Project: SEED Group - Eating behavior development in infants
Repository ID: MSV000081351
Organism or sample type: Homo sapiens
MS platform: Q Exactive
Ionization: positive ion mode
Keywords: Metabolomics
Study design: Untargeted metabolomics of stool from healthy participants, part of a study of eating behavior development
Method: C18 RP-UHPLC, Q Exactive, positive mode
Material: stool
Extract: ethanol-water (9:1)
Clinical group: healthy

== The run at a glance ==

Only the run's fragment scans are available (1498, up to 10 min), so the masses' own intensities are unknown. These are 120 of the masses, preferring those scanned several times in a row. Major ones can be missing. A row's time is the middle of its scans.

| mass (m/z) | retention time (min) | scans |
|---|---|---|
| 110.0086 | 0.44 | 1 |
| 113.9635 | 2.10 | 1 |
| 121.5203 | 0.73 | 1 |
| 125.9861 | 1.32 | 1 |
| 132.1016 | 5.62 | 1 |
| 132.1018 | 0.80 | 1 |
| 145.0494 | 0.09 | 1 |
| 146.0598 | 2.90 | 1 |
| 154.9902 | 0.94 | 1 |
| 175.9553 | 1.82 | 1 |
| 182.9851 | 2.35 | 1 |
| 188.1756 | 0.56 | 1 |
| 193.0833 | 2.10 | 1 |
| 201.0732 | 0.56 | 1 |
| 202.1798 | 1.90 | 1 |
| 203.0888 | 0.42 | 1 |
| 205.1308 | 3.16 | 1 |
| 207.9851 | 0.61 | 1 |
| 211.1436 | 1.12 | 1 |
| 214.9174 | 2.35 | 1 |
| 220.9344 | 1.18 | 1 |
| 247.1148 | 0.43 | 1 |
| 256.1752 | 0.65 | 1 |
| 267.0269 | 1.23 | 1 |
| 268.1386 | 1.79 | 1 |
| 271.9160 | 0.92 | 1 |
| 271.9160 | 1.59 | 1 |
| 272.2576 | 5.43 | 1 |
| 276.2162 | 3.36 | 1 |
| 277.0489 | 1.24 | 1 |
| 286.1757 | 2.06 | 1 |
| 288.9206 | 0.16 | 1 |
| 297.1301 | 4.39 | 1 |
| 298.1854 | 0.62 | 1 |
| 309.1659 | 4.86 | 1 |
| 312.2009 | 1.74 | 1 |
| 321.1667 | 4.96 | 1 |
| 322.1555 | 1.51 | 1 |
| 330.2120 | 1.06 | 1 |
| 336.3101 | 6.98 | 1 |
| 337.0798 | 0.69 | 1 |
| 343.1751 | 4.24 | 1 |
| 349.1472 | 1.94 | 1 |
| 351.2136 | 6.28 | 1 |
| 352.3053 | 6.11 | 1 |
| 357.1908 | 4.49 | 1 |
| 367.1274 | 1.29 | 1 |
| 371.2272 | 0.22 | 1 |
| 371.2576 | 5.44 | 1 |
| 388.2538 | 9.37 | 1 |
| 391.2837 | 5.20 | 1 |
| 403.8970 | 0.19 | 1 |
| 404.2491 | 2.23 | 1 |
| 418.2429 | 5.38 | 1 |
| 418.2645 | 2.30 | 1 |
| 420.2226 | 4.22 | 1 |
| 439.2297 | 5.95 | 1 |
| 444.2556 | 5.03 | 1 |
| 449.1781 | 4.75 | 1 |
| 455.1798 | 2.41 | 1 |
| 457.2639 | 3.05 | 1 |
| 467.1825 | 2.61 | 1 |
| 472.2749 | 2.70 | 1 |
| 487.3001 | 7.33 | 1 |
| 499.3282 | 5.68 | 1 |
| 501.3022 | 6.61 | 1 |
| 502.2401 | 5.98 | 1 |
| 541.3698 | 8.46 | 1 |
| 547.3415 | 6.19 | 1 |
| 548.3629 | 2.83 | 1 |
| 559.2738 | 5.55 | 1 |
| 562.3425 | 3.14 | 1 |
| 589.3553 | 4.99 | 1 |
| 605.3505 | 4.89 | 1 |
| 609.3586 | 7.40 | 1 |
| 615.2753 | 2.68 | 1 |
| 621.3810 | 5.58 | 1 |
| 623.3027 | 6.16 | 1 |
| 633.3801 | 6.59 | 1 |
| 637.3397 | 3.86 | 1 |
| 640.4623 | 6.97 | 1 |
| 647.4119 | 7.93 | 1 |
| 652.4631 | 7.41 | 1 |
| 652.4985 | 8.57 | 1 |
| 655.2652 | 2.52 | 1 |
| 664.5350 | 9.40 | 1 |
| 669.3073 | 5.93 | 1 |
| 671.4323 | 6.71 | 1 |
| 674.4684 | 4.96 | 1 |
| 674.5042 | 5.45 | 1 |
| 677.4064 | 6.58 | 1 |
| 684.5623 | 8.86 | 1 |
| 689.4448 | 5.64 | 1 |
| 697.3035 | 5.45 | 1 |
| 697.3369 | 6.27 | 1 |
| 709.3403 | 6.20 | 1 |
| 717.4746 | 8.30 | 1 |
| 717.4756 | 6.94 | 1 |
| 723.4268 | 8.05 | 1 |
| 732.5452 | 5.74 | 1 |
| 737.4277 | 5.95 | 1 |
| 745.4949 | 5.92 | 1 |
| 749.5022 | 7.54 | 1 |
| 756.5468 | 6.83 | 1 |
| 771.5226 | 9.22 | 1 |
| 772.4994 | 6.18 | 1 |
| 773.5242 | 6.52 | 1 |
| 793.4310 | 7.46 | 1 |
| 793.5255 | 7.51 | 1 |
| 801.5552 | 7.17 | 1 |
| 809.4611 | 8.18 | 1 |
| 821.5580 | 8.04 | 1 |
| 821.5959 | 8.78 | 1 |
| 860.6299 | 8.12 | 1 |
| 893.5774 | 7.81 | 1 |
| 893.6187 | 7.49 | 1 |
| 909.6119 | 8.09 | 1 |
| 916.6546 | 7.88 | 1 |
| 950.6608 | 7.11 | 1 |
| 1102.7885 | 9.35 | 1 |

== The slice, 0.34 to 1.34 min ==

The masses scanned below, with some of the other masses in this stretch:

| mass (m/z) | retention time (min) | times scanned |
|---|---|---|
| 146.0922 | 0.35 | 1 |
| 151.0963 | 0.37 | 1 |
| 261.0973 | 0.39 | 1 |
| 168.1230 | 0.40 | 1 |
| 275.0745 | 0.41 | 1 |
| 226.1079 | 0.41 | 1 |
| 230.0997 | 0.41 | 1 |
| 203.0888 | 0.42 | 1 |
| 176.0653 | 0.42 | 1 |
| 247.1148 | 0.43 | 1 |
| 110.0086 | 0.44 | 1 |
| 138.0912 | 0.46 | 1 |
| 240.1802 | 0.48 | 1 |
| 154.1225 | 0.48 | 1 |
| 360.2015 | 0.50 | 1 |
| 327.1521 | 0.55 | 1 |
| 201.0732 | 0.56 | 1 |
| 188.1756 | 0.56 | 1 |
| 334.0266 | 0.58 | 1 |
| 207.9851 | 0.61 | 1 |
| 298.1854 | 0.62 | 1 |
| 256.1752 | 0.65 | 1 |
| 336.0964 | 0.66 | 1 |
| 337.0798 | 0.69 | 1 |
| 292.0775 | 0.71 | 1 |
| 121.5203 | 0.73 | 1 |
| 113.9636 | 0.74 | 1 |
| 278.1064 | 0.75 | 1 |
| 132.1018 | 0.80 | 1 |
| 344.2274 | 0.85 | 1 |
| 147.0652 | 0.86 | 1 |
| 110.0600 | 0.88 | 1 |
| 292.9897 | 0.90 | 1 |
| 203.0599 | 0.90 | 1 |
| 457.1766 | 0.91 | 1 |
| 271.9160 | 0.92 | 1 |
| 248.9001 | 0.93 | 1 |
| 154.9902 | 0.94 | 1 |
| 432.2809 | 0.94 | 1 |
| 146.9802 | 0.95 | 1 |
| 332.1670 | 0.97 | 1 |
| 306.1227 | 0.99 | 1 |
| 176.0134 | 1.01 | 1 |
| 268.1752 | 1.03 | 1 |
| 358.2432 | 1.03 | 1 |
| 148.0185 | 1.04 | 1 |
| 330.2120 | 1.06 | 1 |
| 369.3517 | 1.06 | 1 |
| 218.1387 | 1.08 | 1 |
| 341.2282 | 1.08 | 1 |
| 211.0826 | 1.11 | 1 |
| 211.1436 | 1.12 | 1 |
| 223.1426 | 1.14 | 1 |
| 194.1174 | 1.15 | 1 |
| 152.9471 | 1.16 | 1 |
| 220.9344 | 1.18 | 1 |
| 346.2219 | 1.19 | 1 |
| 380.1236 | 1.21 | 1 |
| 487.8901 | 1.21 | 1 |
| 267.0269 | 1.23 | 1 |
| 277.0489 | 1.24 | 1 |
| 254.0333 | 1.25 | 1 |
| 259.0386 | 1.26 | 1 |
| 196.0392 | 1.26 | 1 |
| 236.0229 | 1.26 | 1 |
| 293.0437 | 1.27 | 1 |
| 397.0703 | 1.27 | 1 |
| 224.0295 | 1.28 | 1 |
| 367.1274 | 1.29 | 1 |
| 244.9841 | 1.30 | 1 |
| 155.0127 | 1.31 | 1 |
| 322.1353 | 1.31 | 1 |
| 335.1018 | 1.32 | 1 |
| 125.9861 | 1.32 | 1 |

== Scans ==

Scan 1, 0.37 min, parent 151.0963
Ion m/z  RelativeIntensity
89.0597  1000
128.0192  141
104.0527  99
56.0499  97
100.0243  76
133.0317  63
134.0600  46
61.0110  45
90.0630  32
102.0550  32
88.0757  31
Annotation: Likely Triethylene glycol, OCCOCCOCCO (C6H14O4, [M+H]+). Class: Organooxygen compounds.
Candidates for C6H14O4 [M+H]+, with the chance of each:
- Triethylene glycol, OCCOCCOCCO (0.76)
- not listed (0.24)
Peak assignments:
- 89.0597 = C4H9O2+ (*CCOCCO)

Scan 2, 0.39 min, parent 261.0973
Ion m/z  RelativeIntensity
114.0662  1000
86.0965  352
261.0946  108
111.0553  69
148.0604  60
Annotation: Ion formula probably C12H13N4O3+.
Peak assignments:
- 111.0553 = C5H7N2O+
- 114.0662 = C4H8N3O+

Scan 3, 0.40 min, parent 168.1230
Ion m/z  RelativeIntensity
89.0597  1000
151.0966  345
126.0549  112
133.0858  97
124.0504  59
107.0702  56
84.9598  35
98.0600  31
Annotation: Appears at about the same time as scan 1, and together they fit one molecule, C6H14O4, as [M+H]+ there and [M+NH4]+ here. Likely Triethylene glycol, OCCOCCOCCO (C6H14O4, [M+NH4]+). Class: Organooxygen compounds.
Candidates for C6H14O4 [M+NH4]+, with the chance of each:
- Triethylene glycol, OCCOCCOCCO (0.78)
- not listed (0.22)
Peak assignments:
- 89.0597 = C4H9O2+ (*CCOCCO)
- 107.0702 = C4H11O3+ (*OCCOCCO)
- 151.0966 = C6H15O4+ (loss of NH3)

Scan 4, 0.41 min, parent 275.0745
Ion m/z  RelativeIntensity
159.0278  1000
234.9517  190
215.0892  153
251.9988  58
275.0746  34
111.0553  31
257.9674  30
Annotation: Tentatively Deoxyinosine, O=c1[nH]cnc2c1ncn2C1CC(O)C(CO)O1 or a related isomer (C10H12N4O4, [M+Na]+). Class: Purine nucleosides.
Candidates for C10H12N4O4 [M+Na]+, with the chance of each:
- Deoxyinosine, O=c1[nH]cnc2c1ncn2C1CC(O)C(CO)O1 (0.44)
- not listed (0.56)
Peak assignments:
- 159.0278 = C5H4N4NaO+
- 275.0746 = precursor

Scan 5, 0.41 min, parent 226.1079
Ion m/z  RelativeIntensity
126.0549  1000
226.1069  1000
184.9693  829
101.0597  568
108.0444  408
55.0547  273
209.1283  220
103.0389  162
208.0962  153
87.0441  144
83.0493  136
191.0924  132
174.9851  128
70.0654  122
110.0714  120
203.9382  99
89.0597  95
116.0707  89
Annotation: C11H16NO4+; most likely C11H15NO4 as [M+H]+. No structure assigned.
Peak assignments:
- 55.0547 = C4H7+
- 70.0654 = C4H8N+
- 83.0493 = C5H7O+
- 87.0441 = C4H7O2+
- 89.0597 = C4H9O2+
- 101.0597 = C5H9O2+
- 103.0389 = C4H7O3+
- 108.0444 = C6H6NO+
- 116.0707 = C5H10NO2+
- 126.0549 = C6H8NO2+
- 208.0962 = C11H14NO3+ (loss of H2O)
- 226.1069 = precursor

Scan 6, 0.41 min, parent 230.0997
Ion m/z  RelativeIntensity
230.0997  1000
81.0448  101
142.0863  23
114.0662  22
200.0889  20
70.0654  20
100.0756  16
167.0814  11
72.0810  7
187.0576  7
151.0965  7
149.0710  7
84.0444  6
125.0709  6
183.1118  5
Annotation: Ion formula probably C8H17NNaO5+. Another ion of the same compound would help confirm this.

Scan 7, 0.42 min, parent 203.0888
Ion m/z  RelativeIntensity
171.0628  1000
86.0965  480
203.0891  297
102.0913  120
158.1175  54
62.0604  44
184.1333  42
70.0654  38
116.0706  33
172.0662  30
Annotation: Precursor loses CH4O to 171.0628.

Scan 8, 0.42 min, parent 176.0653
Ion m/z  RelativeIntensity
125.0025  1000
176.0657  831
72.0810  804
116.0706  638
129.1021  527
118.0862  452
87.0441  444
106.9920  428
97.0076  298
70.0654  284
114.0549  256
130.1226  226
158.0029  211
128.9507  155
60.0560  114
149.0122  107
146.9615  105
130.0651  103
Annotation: Ion formula probably C5H10N3O4+. May be an in-source fragment.

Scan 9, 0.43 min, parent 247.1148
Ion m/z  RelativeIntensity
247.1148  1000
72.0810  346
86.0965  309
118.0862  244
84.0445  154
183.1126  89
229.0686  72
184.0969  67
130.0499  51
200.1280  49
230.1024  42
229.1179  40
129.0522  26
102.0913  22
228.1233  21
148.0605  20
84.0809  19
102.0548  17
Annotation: Small ions: 118.0862 C5H12NO2+, 102.0913 C5H12NO+, 86.0965 C5H12N+, 84.0809 C5H10N+, 84.0445 C4H6NO+.

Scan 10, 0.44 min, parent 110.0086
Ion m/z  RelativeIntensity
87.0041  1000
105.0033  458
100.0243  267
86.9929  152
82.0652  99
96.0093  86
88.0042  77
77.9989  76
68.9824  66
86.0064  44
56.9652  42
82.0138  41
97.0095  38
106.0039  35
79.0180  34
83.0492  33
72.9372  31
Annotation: Probably not a sample metabolite as such: magnesium adduct ion, MgC3H4NO2+.

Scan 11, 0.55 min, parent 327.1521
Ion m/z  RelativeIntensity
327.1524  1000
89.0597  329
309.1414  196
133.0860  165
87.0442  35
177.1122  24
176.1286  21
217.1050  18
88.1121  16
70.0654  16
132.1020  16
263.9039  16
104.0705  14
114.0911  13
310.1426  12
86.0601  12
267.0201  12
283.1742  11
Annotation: Precursor loses H2O to 309.1414. Ranked ion formulas (unconfirmed): C13H24N2NaO6+, score 0.64. If right, neutral C13H24N2O6, [M+Na]+. If C13H24N2NaO6+: assigned product ions: 309.1414 C13H22N2NaO5+, 217.1050 C8H18NaO5+, 177.1122 C8H17O4+, 176.1286 C8H18NO3+, 132.1020 C6H14NO2+, 114.0911 C6H12NO+, 104.0705 C4H10NO2+, 89.0597 C4H9O2+, 88.1121 C5H14N+, 87.0442 C4H7O2+, 70.0654 C4H8N+.

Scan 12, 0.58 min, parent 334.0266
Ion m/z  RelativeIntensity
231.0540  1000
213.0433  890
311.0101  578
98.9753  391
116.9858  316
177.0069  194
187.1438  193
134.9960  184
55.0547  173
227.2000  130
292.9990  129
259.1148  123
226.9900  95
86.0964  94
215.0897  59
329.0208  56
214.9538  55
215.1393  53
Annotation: Small ions: 86.0964 C5H12N+, 55.0547 C4H7+.

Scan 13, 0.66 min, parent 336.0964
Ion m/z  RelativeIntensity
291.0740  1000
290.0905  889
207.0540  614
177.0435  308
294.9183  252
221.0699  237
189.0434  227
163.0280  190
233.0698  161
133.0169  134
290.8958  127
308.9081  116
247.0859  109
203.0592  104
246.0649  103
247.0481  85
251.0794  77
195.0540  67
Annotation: Precursor loses CH3NO to 291.0740, CH2O2 to 290.0905, C5H7NO3 to 207.0540, C8H13NO5 to 133.0169.

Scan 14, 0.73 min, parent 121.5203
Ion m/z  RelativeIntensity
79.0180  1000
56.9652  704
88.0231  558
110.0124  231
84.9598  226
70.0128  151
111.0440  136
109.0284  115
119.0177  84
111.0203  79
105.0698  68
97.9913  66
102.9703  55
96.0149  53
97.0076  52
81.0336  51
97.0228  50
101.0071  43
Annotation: No annotation.

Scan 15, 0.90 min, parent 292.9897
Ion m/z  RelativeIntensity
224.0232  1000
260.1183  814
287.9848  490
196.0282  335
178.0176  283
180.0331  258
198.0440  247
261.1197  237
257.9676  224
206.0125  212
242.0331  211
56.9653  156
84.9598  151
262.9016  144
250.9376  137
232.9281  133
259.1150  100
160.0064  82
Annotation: Probably not a sample metabolite as such: calcium adduct ion, CaC10H9N2O4S+.

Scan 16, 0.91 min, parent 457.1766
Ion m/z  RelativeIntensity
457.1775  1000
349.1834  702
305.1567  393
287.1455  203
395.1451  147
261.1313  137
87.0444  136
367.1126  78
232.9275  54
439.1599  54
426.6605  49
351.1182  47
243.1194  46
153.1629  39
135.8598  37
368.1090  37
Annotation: Small ions: 153.1629 C11H21+, 87.0444 C4H7O2+.

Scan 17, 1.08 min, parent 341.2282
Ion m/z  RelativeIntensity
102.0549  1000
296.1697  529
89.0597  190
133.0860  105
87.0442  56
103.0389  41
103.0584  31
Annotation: Ion formula probably C14H33N2O7+. Another ion of the same compound would help confirm this.
Peak assignments:
- 87.0442 = C4H7O2+
- 89.0597 = C4H9O2+
- 102.0549 = C4H8NO2+
- 103.0389 = C4H7O3+
- 296.1697 = C12H26NO7+ (loss of C2H7N)

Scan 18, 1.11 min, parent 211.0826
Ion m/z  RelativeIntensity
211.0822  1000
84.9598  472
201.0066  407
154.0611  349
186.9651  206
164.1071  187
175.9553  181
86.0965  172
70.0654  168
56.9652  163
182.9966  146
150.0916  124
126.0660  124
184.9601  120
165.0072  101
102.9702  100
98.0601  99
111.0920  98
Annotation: Composition C8H11N4O3+; not identified further. A better scan would help confirm this.

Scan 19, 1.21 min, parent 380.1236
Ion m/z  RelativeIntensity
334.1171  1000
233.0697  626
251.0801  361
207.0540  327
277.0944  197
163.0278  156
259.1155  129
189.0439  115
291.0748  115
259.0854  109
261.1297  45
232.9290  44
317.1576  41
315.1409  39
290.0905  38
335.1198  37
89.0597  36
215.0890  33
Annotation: Precursor loses CH2O2 to 334.1171, C5H7NO3 to 251.0801. Ranked ion formulas (unconfirmed): C16H24NNaO6P+, score 0.36.

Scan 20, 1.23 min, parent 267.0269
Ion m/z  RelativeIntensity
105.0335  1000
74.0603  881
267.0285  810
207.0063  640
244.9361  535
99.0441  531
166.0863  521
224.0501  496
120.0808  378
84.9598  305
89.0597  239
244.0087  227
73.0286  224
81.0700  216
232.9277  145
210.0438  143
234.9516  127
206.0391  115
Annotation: Precursor loses C2H4O2 to 207.0063. Small ions: 99.0441 C5H7O2+, 89.0597 C4H9O2+, 81.0700 C6H9+, 74.0603 C3H8NO+, 73.0286 C3H5O2+.

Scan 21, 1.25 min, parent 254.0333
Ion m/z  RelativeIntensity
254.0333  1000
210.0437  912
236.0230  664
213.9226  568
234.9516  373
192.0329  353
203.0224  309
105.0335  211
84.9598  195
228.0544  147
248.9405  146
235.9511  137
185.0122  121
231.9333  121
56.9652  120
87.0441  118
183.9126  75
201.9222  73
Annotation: Precursor loses H2O to 236.0230, CO2 to 210.0437. Small ions: 87.0441 C4H7O2+.

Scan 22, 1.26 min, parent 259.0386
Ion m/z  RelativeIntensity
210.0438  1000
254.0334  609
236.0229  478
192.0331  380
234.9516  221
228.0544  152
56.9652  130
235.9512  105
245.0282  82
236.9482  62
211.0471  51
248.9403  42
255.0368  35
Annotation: Likely metal adduct ion.

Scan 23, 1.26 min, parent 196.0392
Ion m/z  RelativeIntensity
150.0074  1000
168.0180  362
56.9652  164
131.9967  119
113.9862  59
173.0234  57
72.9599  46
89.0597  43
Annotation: Probably not a sample metabolite as such: calcium adduct ion, CaC6H10N3O2+.

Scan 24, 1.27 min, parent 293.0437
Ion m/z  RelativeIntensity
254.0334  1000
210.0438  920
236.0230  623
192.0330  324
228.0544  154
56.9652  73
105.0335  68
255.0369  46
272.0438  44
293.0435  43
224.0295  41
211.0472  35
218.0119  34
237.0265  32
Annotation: Probably not a sample metabolite as such: calcium adduct ion, CaC11H13N2O5+.

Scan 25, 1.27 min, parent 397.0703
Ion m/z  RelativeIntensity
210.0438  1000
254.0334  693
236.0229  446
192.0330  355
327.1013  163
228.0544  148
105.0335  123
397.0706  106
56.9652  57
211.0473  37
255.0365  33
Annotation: Ranked ion formulas (unconfirmed): C16H17N2O8S+, score 0.37.

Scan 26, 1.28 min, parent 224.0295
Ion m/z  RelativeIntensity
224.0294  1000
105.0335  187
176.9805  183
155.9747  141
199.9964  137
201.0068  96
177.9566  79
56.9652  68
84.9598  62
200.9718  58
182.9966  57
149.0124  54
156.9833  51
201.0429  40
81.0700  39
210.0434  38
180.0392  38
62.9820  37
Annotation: Precursor loses CO2 to 180.0392.

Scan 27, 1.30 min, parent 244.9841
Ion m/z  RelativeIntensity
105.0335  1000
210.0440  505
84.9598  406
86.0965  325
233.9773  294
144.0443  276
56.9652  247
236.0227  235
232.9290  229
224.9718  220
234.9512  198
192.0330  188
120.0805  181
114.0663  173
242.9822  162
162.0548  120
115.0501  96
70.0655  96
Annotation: No annotation.

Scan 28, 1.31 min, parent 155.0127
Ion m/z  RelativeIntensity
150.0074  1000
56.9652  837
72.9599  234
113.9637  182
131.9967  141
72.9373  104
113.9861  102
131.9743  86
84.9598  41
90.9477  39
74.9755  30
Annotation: Probably not a sample metabolite as such: calcium adduct ion, CaC4H7N2O2+.

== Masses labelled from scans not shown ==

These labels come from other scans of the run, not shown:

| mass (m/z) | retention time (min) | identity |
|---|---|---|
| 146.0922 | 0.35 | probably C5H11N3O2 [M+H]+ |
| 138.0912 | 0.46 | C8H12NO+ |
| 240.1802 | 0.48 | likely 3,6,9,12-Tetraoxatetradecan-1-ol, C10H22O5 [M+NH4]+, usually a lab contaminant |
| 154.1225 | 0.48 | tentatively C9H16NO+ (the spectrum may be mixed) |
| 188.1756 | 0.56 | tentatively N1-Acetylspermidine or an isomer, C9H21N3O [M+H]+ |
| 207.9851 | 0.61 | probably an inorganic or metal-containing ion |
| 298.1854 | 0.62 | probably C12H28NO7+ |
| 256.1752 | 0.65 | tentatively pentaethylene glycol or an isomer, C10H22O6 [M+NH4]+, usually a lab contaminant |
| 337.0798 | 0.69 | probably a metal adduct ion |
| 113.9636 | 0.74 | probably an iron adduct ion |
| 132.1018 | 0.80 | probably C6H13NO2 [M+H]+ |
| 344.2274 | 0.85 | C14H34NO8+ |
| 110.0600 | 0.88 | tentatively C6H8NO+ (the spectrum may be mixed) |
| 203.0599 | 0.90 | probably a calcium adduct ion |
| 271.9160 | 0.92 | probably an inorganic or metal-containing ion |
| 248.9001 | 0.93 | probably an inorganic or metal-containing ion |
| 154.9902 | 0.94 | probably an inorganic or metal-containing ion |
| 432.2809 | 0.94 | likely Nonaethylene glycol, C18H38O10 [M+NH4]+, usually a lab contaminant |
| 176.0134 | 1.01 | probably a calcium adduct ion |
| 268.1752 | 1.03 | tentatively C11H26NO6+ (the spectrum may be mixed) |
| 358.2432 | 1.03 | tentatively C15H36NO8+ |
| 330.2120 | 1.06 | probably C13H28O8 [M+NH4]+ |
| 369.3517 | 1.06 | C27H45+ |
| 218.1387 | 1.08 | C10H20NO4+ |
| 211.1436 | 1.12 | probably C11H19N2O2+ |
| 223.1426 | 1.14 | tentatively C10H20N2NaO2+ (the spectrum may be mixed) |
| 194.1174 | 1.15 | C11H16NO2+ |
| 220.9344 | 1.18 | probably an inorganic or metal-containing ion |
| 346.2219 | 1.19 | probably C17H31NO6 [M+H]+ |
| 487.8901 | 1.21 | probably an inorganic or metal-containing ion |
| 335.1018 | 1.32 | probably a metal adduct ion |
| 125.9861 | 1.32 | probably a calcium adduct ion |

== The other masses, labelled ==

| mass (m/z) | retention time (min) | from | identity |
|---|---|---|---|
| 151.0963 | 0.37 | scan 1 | likely Triethylene glycol, C6H14O4 [M+H]+, usually a lab contaminant |
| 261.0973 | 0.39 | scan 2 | tentatively C12H13N4O3+ |
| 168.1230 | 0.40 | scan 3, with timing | probably [M+NH4]+ of the molecule that gives 151.0963 (likely Triethylene glycol), usually a lab contaminant |
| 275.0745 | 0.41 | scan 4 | tentatively Deoxyinosine or an isomer, C10H12N4O4 [M+Na]+ |
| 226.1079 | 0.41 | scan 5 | probably C11H15NO4 [M+H]+ |
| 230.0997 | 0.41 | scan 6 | tentatively C8H17NNaO5+ |
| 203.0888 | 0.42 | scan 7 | unassigned |
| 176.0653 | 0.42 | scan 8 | tentatively C5H10N3O4+ |
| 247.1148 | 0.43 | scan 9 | unassigned |
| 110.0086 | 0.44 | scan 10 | probably a magnesium adduct ion |
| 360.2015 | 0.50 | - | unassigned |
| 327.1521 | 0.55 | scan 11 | unassigned |
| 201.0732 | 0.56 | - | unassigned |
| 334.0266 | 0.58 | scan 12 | unassigned |
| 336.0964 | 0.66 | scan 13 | unassigned |
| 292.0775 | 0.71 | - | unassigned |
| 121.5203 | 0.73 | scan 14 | unassigned |
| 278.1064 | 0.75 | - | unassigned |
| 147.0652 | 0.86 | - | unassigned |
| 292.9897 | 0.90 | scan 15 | probably a calcium adduct ion |
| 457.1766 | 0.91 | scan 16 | unassigned |
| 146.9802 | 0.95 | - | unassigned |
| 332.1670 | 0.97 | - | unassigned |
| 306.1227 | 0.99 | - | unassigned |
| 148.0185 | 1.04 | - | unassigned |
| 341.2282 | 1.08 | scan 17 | tentatively C14H33N2O7+ |
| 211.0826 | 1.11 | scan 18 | probably C8H11N4O3+ |
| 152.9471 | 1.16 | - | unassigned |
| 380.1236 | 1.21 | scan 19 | unassigned |
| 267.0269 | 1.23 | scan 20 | unassigned |
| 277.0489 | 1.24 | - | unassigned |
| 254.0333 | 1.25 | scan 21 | unassigned |
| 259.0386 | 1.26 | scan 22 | probably a metal adduct ion |
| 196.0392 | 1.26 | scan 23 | probably a calcium adduct ion |
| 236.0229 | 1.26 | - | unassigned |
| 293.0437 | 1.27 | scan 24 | probably a calcium adduct ion |
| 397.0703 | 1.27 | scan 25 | unassigned |
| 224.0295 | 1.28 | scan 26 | unassigned |
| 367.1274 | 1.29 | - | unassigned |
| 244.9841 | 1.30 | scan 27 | unassigned |
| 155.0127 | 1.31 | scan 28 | probably a calcium adduct ion |
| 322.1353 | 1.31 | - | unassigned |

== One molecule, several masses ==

- At 0.37 min, 2 masses probably come from one molecule, likely Triethylene glycol (C6H14O4), usually a lab contaminant: 151.0963 [M+H]+ and 168.1230 [M+NH4]+.